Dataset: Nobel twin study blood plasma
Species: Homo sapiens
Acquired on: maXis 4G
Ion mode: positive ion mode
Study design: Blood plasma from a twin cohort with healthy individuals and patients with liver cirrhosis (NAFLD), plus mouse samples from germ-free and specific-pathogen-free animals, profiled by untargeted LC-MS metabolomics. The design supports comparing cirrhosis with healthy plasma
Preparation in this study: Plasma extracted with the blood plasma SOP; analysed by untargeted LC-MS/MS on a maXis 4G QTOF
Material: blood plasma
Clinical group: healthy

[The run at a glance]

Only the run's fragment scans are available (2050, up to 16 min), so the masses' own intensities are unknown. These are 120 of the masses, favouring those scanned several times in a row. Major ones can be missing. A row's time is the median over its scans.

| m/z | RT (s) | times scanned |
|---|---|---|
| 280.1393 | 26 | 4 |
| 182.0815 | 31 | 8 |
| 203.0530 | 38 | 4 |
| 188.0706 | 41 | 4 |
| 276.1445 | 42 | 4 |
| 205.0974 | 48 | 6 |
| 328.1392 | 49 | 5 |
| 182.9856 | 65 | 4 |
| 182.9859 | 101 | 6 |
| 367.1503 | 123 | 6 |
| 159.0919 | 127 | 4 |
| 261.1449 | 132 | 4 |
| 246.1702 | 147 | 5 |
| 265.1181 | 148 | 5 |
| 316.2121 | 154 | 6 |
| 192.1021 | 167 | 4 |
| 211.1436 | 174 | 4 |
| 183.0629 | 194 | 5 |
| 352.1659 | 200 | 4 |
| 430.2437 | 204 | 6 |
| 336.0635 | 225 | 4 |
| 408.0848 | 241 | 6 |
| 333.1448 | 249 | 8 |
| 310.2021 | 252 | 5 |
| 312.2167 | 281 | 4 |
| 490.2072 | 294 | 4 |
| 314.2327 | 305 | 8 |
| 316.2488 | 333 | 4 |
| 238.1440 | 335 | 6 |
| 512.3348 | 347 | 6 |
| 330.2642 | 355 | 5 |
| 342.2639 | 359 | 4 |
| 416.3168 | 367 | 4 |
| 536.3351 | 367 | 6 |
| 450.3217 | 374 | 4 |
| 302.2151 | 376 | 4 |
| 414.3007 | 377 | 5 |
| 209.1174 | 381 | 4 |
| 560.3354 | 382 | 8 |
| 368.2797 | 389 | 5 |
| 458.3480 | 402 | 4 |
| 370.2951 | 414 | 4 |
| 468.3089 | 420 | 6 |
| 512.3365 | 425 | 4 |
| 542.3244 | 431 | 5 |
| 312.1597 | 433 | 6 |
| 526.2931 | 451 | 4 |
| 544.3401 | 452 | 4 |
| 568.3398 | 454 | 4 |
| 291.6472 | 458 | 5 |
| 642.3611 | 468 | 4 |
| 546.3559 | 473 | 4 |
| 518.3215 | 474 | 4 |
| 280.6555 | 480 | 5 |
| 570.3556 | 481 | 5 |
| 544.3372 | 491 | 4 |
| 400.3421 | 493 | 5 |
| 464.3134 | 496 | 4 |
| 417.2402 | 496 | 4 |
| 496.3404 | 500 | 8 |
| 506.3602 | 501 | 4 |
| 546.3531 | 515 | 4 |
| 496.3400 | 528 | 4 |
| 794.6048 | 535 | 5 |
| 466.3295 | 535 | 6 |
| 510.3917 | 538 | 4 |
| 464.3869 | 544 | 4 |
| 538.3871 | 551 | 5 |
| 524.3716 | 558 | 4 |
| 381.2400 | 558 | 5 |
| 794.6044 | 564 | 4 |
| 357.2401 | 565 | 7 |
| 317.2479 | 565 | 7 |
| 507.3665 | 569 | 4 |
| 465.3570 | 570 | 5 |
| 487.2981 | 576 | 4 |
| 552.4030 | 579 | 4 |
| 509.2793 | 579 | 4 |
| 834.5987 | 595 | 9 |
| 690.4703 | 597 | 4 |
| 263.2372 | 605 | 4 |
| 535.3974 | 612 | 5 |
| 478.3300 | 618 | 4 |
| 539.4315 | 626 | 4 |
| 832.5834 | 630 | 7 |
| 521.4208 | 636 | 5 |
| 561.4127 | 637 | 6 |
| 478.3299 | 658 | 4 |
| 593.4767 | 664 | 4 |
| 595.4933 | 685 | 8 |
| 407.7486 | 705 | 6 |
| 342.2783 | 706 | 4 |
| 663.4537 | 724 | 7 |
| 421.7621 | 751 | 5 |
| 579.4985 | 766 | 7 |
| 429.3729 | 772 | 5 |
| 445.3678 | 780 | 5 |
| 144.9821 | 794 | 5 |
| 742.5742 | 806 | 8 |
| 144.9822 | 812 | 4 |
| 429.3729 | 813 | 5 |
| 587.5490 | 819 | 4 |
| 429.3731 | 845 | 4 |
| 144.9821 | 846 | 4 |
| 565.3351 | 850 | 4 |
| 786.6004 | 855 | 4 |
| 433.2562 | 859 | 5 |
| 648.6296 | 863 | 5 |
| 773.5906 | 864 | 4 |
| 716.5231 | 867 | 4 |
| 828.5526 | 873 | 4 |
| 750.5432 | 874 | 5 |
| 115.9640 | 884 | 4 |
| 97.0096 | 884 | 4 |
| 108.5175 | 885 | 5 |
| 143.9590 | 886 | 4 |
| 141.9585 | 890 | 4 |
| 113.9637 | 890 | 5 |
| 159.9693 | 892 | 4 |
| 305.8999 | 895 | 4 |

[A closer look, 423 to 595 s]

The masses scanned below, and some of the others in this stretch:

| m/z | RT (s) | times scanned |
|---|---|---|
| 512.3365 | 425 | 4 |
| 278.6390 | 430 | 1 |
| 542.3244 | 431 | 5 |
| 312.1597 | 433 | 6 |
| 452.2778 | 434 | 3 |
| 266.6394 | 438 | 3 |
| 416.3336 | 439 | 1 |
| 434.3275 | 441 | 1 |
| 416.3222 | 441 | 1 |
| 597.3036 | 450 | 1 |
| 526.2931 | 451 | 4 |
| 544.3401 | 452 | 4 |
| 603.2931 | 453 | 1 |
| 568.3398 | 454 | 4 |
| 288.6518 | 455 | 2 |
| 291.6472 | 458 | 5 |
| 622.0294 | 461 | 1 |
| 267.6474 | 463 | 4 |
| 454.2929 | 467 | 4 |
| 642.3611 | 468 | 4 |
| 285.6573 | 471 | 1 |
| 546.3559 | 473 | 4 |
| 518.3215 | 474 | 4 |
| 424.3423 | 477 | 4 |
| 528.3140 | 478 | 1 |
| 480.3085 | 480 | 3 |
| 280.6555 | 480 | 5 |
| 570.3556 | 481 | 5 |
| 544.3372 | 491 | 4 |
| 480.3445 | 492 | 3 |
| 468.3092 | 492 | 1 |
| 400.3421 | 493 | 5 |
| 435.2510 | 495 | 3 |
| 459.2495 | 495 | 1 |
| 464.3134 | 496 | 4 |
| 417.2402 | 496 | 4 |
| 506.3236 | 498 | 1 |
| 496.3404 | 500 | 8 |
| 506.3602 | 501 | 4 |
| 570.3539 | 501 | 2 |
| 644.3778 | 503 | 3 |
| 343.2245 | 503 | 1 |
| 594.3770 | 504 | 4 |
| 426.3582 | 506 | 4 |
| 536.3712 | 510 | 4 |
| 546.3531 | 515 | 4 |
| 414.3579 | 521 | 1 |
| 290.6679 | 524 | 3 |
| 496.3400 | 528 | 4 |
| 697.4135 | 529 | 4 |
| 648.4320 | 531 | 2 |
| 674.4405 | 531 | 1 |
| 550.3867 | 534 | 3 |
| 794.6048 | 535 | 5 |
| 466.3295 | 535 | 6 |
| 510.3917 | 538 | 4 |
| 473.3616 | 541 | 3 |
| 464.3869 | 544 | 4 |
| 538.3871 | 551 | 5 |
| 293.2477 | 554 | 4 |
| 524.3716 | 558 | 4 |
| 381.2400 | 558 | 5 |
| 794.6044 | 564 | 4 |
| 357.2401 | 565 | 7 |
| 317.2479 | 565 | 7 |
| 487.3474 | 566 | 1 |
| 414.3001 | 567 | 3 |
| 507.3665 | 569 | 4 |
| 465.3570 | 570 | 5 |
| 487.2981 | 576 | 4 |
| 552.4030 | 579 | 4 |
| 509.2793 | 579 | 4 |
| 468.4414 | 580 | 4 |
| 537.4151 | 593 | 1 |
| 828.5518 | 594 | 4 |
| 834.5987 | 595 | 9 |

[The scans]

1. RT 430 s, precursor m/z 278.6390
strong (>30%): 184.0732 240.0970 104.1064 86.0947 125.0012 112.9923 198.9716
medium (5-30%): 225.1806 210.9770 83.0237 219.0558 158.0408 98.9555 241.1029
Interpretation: No confident match or formula.

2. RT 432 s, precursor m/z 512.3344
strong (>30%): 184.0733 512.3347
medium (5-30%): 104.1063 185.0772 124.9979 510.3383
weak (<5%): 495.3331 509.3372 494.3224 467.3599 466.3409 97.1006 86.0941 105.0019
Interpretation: Tentatively the lipid LPC 16:0;O (C24H50NO8P, [M+H]+). (p = 0.74)

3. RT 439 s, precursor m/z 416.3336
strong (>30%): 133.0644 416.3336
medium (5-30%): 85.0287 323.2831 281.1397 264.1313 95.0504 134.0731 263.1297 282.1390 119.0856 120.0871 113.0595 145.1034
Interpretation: Small ions: 119.0856 C9H11+, 113.0595 C6H9O2+, 85.0287 C4H5O2+.

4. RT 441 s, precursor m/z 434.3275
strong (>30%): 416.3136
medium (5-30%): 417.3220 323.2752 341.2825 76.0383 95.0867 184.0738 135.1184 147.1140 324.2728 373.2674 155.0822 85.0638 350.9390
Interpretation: The ion is C26H44NO4+.

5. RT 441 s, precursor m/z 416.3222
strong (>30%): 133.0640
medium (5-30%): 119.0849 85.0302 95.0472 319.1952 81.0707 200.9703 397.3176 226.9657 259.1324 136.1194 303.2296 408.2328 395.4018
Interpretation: Small ions: 119.0849 C9H11+.

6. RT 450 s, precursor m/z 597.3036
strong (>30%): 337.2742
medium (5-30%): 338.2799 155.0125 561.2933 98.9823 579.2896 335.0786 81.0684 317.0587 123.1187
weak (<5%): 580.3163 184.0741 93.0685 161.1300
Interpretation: Tentatively the lipid LPI 18:2 (C27H49O12P, [M+H]+). A better scan would help confirm this. (p = 0.55)

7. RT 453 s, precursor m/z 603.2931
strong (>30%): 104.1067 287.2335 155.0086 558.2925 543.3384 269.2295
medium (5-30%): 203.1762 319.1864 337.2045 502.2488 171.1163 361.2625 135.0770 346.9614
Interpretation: Small ions: 171.1163 C13H15+, 104.1067 C5H14NO+.

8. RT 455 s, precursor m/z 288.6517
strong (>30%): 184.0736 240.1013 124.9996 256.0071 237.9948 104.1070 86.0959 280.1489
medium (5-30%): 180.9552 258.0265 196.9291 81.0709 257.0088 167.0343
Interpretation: Small ions: 86.0959 C5H12N+.

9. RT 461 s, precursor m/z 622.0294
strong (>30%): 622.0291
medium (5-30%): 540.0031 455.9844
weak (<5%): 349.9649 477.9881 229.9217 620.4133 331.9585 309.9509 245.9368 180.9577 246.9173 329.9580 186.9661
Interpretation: Unknown.

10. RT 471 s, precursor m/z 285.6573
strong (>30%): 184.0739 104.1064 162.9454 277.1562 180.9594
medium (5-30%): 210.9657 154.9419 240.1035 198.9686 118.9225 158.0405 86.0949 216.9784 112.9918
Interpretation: Not annotated.

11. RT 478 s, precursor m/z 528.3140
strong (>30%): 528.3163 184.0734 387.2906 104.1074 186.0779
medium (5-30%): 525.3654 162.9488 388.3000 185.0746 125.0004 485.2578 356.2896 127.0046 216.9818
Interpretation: Small ions: 104.1074 C5H14NO+.

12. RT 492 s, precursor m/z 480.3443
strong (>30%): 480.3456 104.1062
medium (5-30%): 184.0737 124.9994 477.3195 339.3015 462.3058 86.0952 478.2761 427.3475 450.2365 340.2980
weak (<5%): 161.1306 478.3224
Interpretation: Likely the lipid LPC O-16:1 (C24H50NO6P, [M+H]+).

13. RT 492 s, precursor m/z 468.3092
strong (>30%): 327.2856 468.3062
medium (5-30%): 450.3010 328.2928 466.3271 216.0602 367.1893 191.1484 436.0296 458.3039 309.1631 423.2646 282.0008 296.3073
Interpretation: Best ion formula, uncertain: C22H47NO7P+.

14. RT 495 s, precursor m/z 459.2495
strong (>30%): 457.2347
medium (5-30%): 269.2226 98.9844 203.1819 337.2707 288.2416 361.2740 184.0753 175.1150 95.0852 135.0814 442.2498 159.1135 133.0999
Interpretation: Best ion formula, uncertain: C21H41NaO7P+. A better scan would help confirm this.

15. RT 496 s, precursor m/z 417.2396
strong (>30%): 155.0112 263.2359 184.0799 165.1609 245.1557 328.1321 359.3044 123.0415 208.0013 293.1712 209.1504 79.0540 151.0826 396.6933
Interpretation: Best ion formula, uncertain: C21H38O6P+. A better scan would help confirm this. Some main peaks are unassigned, so the spectrum may be mixed.

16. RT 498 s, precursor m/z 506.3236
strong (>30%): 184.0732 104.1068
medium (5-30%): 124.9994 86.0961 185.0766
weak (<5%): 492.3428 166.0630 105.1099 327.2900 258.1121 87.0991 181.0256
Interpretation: LPC 17:2, C25H48NO7P, [M+H]+; lysophosphatidylcholine by its class-specific fragments. The chain is known only by its carbons and double bonds.

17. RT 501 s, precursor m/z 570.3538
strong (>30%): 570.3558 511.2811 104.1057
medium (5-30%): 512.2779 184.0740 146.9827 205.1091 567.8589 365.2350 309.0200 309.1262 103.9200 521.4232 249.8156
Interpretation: Best ion formula, uncertain: C28H54NNaO7P+. A better scan would help confirm this.

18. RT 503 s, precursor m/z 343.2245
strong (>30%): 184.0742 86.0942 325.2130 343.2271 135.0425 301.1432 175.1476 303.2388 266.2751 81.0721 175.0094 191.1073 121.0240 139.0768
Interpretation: Mass differences fit H2O to 325.2130.

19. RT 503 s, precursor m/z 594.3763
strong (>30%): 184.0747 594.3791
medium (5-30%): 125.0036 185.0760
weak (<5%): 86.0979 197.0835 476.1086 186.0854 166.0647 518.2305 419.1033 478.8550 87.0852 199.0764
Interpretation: Tentatively the lipid PC 21:1;O (C29H56NO9P, [M+H]+). A better scan would help confirm this. (p = 0.54)

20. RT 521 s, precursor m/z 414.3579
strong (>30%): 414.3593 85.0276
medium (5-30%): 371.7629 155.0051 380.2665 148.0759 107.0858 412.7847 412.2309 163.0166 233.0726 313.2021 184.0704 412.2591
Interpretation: Best ion formula, uncertain: C24H48NO4+.

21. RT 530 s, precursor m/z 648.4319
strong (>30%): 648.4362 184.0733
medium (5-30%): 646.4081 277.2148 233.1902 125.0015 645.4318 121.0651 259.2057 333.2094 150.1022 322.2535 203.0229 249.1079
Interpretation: Small ions: 150.1022 C8H12N3+, 121.0651 C8H9O+.

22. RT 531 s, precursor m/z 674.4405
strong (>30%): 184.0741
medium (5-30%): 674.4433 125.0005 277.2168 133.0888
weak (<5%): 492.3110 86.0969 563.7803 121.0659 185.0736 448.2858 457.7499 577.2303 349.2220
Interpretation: Best ion formula, uncertain: C35H65NO9P+. (p = 0.88) Class: Glycerophospholipids. A better scan would help confirm this.

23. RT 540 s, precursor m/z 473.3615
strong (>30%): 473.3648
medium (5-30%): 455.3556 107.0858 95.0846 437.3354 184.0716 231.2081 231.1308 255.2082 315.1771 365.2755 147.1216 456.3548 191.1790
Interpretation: Small ions: 107.0858 C8H11+.

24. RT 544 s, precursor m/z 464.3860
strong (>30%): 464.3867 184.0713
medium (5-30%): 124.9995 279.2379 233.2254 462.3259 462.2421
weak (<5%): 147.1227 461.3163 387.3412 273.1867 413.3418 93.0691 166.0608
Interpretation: Best ion formula, uncertain: C25H55NO4P+. A better scan would help confirm this.

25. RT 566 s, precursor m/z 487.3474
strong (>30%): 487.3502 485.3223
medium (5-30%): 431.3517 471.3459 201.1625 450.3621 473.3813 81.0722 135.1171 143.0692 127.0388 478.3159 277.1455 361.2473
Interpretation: Small ions: 135.1171 C10H15+, 127.0388 C6H7O3+.

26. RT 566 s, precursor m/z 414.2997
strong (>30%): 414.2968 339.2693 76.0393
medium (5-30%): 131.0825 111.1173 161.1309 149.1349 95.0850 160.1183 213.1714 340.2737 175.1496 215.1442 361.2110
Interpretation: Small ions: 111.1173 C8H15+, 95.0850 C7H11+, 76.0393 C2H6NO2+.

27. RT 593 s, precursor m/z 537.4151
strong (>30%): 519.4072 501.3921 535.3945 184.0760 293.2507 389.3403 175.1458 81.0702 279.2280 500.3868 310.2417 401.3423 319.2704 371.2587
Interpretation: Small ions: 81.0702 C6H9+.

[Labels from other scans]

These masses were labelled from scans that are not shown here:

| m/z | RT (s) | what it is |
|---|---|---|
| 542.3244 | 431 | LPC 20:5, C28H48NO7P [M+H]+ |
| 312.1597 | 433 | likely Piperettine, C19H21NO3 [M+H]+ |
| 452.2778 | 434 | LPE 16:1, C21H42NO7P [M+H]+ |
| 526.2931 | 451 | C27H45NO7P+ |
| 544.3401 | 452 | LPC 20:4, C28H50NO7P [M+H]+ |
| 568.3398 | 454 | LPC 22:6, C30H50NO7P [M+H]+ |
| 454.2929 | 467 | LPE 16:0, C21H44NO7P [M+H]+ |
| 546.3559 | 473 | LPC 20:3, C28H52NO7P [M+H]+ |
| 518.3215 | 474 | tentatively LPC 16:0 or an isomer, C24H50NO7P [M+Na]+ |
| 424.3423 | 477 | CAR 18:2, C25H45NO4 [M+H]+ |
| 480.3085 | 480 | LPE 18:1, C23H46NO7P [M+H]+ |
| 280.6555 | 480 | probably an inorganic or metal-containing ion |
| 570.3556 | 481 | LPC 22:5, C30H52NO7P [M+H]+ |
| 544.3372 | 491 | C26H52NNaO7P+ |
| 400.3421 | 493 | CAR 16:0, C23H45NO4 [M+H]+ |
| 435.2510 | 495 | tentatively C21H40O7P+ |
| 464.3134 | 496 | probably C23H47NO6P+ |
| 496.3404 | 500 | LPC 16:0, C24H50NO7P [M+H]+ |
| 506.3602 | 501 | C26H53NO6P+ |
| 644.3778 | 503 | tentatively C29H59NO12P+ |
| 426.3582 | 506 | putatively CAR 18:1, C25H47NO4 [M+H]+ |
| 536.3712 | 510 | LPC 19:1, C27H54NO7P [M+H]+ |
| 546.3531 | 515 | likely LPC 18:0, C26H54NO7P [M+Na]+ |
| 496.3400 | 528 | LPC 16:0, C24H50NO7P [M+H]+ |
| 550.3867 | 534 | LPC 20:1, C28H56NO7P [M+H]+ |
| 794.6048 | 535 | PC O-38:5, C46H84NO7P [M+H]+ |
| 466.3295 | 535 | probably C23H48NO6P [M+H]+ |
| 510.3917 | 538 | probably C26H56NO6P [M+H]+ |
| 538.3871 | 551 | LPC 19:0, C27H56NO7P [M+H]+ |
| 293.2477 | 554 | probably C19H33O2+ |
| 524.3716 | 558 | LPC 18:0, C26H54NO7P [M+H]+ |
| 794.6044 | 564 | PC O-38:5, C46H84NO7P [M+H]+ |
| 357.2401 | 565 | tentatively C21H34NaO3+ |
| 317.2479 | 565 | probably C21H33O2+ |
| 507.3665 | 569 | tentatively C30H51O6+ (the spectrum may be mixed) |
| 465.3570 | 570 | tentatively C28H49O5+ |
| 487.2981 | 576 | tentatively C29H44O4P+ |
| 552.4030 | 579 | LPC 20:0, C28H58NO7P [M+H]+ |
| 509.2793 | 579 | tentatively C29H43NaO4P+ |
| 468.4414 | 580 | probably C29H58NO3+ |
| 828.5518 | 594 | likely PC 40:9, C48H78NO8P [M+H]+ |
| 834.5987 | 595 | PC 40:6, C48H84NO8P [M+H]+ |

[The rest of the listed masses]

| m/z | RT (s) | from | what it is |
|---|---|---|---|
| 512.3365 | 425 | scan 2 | tentatively LPC 16:0;O, C24H50NO8P [M+H]+ |
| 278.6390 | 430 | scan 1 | no label |
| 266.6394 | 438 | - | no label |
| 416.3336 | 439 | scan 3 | no label |
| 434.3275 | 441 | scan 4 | probably C26H44NO4+ |
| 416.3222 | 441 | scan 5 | no label |
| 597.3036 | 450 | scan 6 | tentatively LPI 18:2, C27H49O12P [M+H]+ |
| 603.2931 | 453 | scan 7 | no label |
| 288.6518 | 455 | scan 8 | no label |
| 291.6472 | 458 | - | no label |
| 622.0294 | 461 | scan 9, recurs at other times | no label (perhaps background, or a peak's tail) |
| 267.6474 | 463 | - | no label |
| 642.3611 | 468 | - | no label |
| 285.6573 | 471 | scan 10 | no label |
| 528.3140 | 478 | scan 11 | no label |
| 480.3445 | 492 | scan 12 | likely LPC O-16:1, C24H50NO6P [M+H]+ |
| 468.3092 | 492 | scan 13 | tentatively C22H47NO7P+ |
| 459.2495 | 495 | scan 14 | tentatively C21H41NaO7P+ |
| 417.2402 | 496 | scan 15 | tentatively C21H38O6P+ (the spectrum may be mixed) |
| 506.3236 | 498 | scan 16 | LPC 17:2, C25H48NO7P [M+H]+ |
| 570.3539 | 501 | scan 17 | tentatively C28H54NNaO7P+ |
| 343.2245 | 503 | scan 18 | no label |
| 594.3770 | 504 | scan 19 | tentatively PC 21:1;O, C29H56NO9P [M+H]+ |
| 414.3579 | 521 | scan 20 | tentatively C24H48NO4+ |
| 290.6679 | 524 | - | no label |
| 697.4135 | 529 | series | probably a PEG-type polymer or detergent, in a series 44.026 Da apart in neutral mass |
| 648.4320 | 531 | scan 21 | no label |
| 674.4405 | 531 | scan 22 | tentatively C35H65NO9P+ |
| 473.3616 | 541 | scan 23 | no label |
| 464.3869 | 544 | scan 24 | tentatively C25H55NO4P+ |
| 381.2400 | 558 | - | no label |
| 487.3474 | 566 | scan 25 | no label |
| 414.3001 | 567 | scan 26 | no label |
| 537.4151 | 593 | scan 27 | no label |